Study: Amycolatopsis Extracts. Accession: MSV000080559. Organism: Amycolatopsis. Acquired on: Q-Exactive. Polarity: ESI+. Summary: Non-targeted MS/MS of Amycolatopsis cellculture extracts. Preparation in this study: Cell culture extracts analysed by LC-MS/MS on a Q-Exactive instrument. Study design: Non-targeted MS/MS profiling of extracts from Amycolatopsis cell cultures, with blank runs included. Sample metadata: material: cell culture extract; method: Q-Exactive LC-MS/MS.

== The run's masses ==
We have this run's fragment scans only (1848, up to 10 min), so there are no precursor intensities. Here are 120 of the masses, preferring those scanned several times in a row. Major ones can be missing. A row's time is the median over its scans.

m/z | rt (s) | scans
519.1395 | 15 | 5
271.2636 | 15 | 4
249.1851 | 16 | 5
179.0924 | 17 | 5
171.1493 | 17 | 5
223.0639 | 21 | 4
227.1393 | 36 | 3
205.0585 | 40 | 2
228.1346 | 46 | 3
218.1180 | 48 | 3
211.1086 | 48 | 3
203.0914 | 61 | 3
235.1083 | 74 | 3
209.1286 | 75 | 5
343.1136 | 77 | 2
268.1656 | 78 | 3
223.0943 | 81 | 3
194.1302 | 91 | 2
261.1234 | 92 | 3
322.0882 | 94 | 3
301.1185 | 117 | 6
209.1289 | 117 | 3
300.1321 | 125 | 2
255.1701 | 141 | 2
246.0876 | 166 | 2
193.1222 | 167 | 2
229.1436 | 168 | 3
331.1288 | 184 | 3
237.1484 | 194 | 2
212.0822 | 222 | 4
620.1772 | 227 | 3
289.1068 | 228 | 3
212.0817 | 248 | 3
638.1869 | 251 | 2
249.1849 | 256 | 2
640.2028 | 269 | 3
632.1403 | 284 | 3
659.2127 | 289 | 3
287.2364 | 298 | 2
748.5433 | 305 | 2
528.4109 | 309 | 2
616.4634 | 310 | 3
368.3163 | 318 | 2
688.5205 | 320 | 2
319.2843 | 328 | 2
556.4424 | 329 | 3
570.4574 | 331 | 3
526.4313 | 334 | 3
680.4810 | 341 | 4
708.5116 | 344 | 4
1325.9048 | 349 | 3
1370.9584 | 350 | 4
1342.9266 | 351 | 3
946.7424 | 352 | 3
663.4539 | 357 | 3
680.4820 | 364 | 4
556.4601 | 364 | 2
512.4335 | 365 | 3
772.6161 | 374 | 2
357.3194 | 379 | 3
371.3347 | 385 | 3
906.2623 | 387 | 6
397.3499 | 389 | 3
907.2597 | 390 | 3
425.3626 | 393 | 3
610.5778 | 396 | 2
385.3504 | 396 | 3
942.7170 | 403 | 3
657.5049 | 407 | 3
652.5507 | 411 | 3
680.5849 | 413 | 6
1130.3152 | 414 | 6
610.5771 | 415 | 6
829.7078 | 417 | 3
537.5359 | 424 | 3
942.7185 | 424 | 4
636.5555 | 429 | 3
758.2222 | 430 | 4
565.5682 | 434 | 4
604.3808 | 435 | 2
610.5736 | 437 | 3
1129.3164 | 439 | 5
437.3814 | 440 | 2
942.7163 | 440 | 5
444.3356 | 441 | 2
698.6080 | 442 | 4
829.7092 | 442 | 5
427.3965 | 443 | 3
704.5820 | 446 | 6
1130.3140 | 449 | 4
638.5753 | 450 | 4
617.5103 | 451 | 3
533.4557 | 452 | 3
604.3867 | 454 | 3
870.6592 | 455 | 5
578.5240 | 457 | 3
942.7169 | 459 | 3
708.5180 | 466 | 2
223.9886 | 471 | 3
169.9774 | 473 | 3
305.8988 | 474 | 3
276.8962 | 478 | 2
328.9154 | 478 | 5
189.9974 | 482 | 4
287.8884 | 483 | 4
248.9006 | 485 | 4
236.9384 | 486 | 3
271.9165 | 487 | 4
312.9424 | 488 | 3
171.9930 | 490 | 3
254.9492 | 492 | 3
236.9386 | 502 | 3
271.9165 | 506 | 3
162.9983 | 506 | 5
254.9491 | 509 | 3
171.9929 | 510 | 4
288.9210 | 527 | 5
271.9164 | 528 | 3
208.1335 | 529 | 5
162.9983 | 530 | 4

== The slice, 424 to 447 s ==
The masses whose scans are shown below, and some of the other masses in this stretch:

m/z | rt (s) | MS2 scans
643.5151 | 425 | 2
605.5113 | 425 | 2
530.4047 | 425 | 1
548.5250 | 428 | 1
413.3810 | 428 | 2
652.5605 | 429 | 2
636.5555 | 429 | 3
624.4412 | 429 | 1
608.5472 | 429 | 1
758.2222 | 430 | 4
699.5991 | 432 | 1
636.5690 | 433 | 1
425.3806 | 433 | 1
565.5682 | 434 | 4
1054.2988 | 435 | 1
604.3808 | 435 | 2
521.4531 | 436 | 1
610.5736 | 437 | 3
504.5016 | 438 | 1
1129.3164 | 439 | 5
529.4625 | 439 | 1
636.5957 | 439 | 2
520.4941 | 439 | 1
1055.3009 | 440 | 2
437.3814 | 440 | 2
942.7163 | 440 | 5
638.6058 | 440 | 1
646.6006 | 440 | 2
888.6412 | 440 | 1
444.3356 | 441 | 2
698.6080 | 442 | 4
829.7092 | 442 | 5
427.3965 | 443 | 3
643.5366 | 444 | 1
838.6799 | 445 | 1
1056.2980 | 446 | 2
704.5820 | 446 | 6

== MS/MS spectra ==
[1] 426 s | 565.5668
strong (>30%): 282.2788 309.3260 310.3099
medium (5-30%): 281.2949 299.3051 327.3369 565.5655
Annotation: Likely N-[2-(hexadecanoylamino)ethyl]octadecanamide, CCCCCCCCCCCCCCCCCC(=O)NCCNC(=O)CCCCCCCCCCCCCCC or a close isomer (C36H72N2O2, [M+H]+). Likely class: Fatty Acyls.
Peaks:
  281.2949 C18H37N2+
  282.2788 C18H36NO+
  299.3051 C18H39N2O+
  309.3260 C20H41N2+
  310.3099 C20H40NO+
  327.3369 C20H43N2O+
  565.5655 precursor

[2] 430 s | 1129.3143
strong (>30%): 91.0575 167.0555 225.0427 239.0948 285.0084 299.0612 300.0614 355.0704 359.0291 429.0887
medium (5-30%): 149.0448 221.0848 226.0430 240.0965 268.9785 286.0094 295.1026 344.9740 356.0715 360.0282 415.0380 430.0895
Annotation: Likely siloxane background ion.

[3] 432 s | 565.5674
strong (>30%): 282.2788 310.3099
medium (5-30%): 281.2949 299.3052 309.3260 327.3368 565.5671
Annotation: Likely N-[2-(hexadecanoylamino)ethyl]octadecanamide, CCCCCCCCCCCCCCCCCC(=O)NCCNC(=O)CCCCCCCCCCCCCCC or a close isomer (C36H72N2O2, [M+H]+). Likely class: Fatty Acyls.
Peaks:
  281.2949 C18H37N2+
  282.2788 C18H36NO+
  299.3052 C18H39N2O+
  309.3260 C20H41N2+
  310.3099 C20H40NO+
  327.3368 C20H43N2O+
  565.5671 precursor

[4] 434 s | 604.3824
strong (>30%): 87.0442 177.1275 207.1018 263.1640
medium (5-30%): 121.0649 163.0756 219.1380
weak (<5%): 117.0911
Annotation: [M+NH4]+ of C34H50O8, probably Cc1cc(CCC(=O)OCCOCCOCCOC(=O)CCc2cc(C)c(O)c(C(C)(C)C)c2)cc(C(C)(C)C)c1O. Likely class: Benzene and substituted derivatives.
Peaks:
  87.0442 C4H7O2+
  117.0911 C6H13O2+
  121.0649 C8H9O+
  163.0756 C10H11O2+
  177.1275 C12H17O+ from *Cc1cc(C)c(O)c(C(C)(C)C)c1
  207.1018 C12H15O3+
  219.1380 C14H19O2+ from *C(=O)CCc1cc(C)c(O)c(C(C)(C)C)c1
  263.1640 C16H23O3+ from *CCOC(=O)CCc1cc(C)c(O)c(C(C)(C)C)c1
Chance of each structure for C34H50O8 [M+NH4]+:
  Cc1cc(CCC(=O)OCCOCCOCCOC(=O)CCc2cc(C)c(O)c(C(C)(C)C)c2)cc(C(C)(C)C)c1O 0.84
  something else 0.16

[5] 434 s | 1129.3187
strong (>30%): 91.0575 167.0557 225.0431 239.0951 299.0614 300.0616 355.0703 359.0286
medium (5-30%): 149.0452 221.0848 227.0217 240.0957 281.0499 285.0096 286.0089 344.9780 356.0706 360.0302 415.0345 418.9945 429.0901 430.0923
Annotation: Likely siloxane background ion.

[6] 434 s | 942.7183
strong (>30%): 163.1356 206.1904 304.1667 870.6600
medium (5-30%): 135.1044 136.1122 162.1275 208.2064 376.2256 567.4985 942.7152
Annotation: By mass alone: 162.1275 C11H16N+, 136.1122 C9H14N+. No formula scored well. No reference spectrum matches.

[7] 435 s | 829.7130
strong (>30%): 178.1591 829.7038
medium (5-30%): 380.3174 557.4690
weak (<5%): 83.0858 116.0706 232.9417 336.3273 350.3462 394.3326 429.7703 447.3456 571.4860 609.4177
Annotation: By mass alone: 116.0706 C5H10NO2+, 83.0858 C6H11+. No formula scored well. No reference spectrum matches.

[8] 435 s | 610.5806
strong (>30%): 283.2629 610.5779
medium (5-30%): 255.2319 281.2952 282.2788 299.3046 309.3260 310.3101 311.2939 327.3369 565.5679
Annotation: Tentative composition C38H76NO4+.
Peaks:
  255.2319 C16H31O2+
  282.2788 C18H36NO+
  283.2629 C18H35O2+
  310.3101 C20H40NO+
  311.2939 C20H39O2+
  610.5779 precursor
Chance of each structure for C38H76NO4 [M]+:
  bis(2-hexadecanoyloxyethyl)-dimethylazanium, CCCCCCCCCCCCCCCC(=O)OCC[N+](C)(C)CCOC(=O)CCCCCCCCCCCCCCC 0.36
  something else 0.64

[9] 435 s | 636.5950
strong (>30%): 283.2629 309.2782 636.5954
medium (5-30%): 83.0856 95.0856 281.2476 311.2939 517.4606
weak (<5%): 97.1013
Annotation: C40H78NO4+; most likely C40H78NO4 as [M]+. No structure assigned. A better scan would help confirm this.
Peaks:
  83.0856 C6H11+
  95.0856 C7H11+
  97.1013 C7H13+
  281.2476 C18H33O2+
  283.2629 C18H35O2+
  309.2782 C20H37O2+
  311.2939 C20H39O2+
  636.5954 precursor
Chance of each structure for C40H78NO4 [M]+:
  CCCCCCCCC=CCCCCCCCC(=O)OCC[N+](C)(C)CCOC(=O)CCCCCCCCCCCCCCC (in silico) 0.15
  something else 0.85

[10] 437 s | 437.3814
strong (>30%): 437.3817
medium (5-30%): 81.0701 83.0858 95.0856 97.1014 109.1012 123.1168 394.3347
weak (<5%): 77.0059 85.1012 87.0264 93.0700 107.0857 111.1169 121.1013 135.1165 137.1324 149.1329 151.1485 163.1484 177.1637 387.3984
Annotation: By mass alone: 163.1484 C12H19+, 151.1485 C11H19+, 149.1329 C11H17+, 137.1324 C10H17+, 135.1165 C10H15+, 123.1168 C9H15+, 121.1013 C9H13+, 111.1169 C8H15+, 109.1012 C8H13+, 107.0857 C8H11+, 97.1014 C7H13+, 95.0856 C7H11+, 93.0700 C7H9+, 85.1012 C6H13+, 83.0858 C6H11+, 81.0701 C6H9+. Candidate ion formulas, none certain: C28H53OS+, score 0.33. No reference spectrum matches.

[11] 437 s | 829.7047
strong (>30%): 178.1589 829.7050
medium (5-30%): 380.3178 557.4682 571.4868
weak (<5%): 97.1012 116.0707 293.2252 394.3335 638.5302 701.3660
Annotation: By mass alone: 116.0707 C5H10NO2+, 97.1012 C7H13+. No formula scored well. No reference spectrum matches.

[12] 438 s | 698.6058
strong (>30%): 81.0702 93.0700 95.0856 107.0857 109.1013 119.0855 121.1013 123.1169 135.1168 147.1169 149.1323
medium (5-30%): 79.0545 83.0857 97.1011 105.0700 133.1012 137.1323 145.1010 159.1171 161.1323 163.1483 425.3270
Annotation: C45H80NO4+; most likely C45H76O4 as [M+NH4]+. No structure assigned. Likely class: Steroids and steroid derivatives.
Peaks:
  79.0545 C6H7+
  81.0702 C6H9+
  83.0857 C6H11+
  93.0700 C7H9+
  95.0856 C7H11+
  97.1011 C7H13+
  105.0700 C8H9+
  107.0857 C8H11+
  109.1013 C8H13+
  119.0855 C9H11+
  121.1013 C9H13+
  123.1169 C9H15+
  133.1012 C10H13+
  135.1168 C10H15+
  137.1323 C10H17+
  145.1010 C11H13+
  147.1169 C11H15+
  149.1323 C11H17+
  159.1171 C12H15+
  161.1323 C12H17+
  163.1483 C12H19+
  425.3270 C28H43NO2+•

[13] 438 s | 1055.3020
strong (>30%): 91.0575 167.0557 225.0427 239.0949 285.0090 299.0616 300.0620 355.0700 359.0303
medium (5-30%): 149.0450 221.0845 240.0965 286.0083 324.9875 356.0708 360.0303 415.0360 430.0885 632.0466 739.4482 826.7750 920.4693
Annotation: Likely siloxane background ion.

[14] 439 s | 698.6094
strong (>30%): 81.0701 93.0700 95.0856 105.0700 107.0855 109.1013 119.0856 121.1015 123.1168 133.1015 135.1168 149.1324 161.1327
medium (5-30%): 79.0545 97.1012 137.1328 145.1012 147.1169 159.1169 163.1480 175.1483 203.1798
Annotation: C45H80NO4+; most likely C45H76O4 as [M+NH4]+. No structure assigned.
Peaks:
  79.0545 C6H7+
  81.0701 C6H9+
  93.0700 C7H9+
  95.0856 C7H11+
  97.1012 C7H13+
  105.0700 C8H9+
  107.0855 C8H11+
  109.1013 C8H13+
  119.0856 C9H11+
  121.1015 C9H13+
  123.1168 C9H15+
  133.1015 C10H13+
  135.1168 C10H15+
  137.1328 C10H17+
  145.1012 C11H13+
  147.1169 C11H15+
  149.1324 C11H17+
  159.1169 C12H15+
  161.1327 C12H17+
  163.1480 C12H19+
  175.1483 C13H19+
  203.1798 C15H23+

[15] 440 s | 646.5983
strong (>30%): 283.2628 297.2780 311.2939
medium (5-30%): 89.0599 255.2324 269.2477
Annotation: Candidate ion formulas, none certain: C38H80NO6+, score 0.79. The first would be C38H76O6 as [M+NH4]+. If C38H80NO6+: fragments: 311.2939 C20H39O2+, 297.2780 C19H37O2+, 283.2628 C18H35O2+, 269.2477 C17H33O2+, 255.2324 C16H31O2+. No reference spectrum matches.

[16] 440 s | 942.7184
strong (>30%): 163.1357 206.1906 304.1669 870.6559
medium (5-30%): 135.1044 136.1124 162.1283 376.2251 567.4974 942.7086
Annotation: By mass alone: 162.1283 C11H16N+, 136.1124 C9H14N+. No formula scored well. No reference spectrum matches.

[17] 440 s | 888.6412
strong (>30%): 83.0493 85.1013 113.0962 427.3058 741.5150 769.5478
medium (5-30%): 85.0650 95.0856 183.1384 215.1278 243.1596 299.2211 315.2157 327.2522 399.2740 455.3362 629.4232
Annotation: C48H90NO13+; most likely C48H86O13 as [M+NH4]+. No structure assigned. Likely class: Carboxylic acids and derivatives.
Peaks:
  83.0493 C5H7O+
  85.0650 C5H9O+
  85.1013 C6H13+
  95.0856 C7H11+
  113.0962 C7H13O+
  183.1384 C11H19O2+
  215.1278 C11H19O4+
  243.1596 C13H23O4+
  299.2211 C17H31O4+
  315.2157 C17H31O5+
  327.2522 C19H35O4+
  399.2740 C22H39O6+
  427.3058 C24H43O6+
  455.3362 C26H47O6+
  629.4232 C34H61O10+
  741.5150 C41H73O11+
  769.5478 C43H77O11+

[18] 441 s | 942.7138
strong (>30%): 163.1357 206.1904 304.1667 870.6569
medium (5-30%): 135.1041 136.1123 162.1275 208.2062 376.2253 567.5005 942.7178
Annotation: By mass alone: 162.1275 C11H16N+, 136.1123 C9H14N+. No formula scored well. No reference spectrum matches.

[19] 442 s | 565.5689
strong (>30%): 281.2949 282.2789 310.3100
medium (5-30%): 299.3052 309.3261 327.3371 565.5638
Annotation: Likely N-[2-(hexadecanoylamino)ethyl]octadecanamide, CCCCCCCCCCCCCCCCCC(=O)NCCNC(=O)CCCCCCCCCCCCCCC or a close isomer (C36H72N2O2, [M+H]+). Likely class: Fatty Acyls.
Peaks:
  281.2949 C18H37N2+
  282.2789 C18H36NO+
  299.3052 C18H39N2O+
  309.3261 C20H41N2+
  310.3100 C20H40NO+
  327.3371 C20H43N2O+
  565.5638 precursor

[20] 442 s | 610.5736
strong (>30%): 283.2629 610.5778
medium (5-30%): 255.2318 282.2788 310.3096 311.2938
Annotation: Composition C38H76NO4+; not identified further.
Peaks:
  255.2318 C16H31O2+
  282.2788 C18H36NO+
  283.2629 C18H35O2+
  310.3096 C20H40NO+
  311.2938 C20H39O2+
  610.5778 precursor
Chance of each structure for C38H76NO4 [M]+:
  bis(2-hexadecanoyloxyethyl)-dimethylazanium, CCCCCCCCCCCCCCCC(=O)OCC[N+](C)(C)CCOC(=O)CCCCCCCCCCCCCCC 0.18
  something else 0.82

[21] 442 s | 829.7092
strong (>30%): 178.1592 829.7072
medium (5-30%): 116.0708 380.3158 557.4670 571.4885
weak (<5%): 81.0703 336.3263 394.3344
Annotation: By mass alone: 116.0708 C5H10NO2+, 81.0703 C6H9+. No formula scored well. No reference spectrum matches.

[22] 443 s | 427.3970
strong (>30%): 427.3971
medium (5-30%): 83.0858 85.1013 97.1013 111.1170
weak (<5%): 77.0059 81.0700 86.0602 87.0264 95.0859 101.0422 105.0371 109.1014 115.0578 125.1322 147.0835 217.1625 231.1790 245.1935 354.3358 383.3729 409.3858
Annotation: Tentative composition C27H55OS+.
Peaks:
  77.0059 C2H5OS+
  81.0700 C6H9+
  83.0858 C6H11+
  85.1013 C6H13+
  87.0264 C4H7S+
  95.0859 C7H11+
  97.1013 C7H13+
  101.0422 C5H9S+
  105.0371 C4H9OS+
  109.1014 C8H13+
  111.1170 C8H15+
  115.0578 C6H11S+
  125.1322 C9H17+
  147.0835 C7H15OS+
  217.1625 C12H25OS+
  231.1790 C13H27OS+
  245.1935 C14H29OS+
  383.3729 C25H51S+ (loss of C2H4O)
  409.3858 C27H53S+ (loss of H2O)
  427.3971 precursor

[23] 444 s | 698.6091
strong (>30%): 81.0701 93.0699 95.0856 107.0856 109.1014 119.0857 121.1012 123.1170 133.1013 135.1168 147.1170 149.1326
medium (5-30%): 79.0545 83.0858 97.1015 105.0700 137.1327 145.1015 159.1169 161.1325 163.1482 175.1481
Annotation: C45H80NO4+; most likely C45H76O4 as [M+NH4]+. No structure assigned.
Peaks:
  79.0545 C6H7+
  81.0701 C6H9+
  83.0858 C6H11+
  93.0699 C7H9+
  95.0856 C7H11+
  97.1015 C7H13+
  105.0700 C8H9+
  107.0856 C8H11+
  109.1014 C8H13+
  119.0857 C9H11+
  121.1012 C9H13+
  123.1170 C9H15+
  133.1013 C10H13+
  135.1168 C10H15+
  137.1327 C10H17+
  145.1015 C11H13+
  147.1170 C11H15+
  149.1326 C11H17+
  159.1169 C12H15+
  161.1325 C12H17+
  163.1482 C12H19+
  175.1481 C13H19+

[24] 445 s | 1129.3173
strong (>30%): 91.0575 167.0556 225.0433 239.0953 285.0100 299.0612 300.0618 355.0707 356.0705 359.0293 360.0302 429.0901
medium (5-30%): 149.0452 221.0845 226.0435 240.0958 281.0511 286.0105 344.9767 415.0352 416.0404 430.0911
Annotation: Likely siloxane background ion.

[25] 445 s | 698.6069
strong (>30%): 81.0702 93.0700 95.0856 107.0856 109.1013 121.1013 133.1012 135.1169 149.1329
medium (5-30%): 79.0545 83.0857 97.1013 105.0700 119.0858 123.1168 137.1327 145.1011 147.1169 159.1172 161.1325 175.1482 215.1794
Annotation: C45H80NO4+; most likely C45H76O4 as [M+NH4]+. No structure assigned.
Peaks:
  79.0545 C6H7+
  81.0702 C6H9+
  83.0857 C6H11+
  93.0700 C7H9+
  95.0856 C7H11+
  97.1013 C7H13+
  105.0700 C8H9+
  107.0856 C8H11+
  109.1013 C8H13+
  119.0858 C9H11+
  121.1013 C9H13+
  123.1168 C9H15+
  133.1012 C10H13+
  135.1169 C10H15+
  137.1327 C10H17+
  145.1011 C11H13+
  147.1169 C11H15+
  149.1329 C11H17+
  159.1172 C12H15+
  161.1325 C12H17+
  175.1482 C13H19+
  215.1794 C16H23+

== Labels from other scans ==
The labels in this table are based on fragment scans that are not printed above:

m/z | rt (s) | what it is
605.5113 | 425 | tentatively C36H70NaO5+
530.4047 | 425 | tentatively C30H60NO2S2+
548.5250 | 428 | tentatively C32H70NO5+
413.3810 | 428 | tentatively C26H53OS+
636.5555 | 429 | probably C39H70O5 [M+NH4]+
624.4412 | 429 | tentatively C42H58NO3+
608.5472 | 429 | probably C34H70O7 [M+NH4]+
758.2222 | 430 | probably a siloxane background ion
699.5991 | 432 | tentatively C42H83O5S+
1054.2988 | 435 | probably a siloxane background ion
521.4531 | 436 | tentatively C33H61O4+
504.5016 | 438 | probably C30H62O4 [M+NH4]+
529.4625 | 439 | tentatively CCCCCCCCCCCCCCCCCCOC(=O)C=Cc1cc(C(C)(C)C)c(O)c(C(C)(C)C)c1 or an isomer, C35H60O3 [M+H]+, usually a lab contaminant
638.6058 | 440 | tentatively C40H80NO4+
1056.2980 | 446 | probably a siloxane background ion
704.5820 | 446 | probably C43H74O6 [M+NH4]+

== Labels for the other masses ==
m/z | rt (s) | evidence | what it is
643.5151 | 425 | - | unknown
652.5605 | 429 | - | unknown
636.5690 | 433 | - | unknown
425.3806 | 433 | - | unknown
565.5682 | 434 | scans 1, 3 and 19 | likely N-[2-(hexadecanoylamino)ethyl]octadecanamide or an isomer, C36H72N2O2 [M+H]+, usually a lab contaminant
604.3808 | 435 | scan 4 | likely Cc1cc(CCC(=O)OCCOCCOCCOC(=O)CCc2cc(C)c(O)c(C(C)(C)C)c2)cc(C(C)(C)C)c1O, C34H50O8 [M+NH4]+, usually a lab contaminant
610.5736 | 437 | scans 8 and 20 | tentatively C38H76NO4+
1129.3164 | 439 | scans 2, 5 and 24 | probably a siloxane background ion
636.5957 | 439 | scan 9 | probably C40H78NO4 [M]+
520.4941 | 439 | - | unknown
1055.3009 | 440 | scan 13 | probably a siloxane background ion
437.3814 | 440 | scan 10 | unknown
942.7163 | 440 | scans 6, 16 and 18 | unknown
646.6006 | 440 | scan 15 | unknown
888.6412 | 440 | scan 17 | probably C48H86O13 [M+NH4]+
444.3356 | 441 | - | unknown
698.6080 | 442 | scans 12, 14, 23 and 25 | probably C45H76O4 [M+NH4]+
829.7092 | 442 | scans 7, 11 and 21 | unknown
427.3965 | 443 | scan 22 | tentatively C27H55OS+
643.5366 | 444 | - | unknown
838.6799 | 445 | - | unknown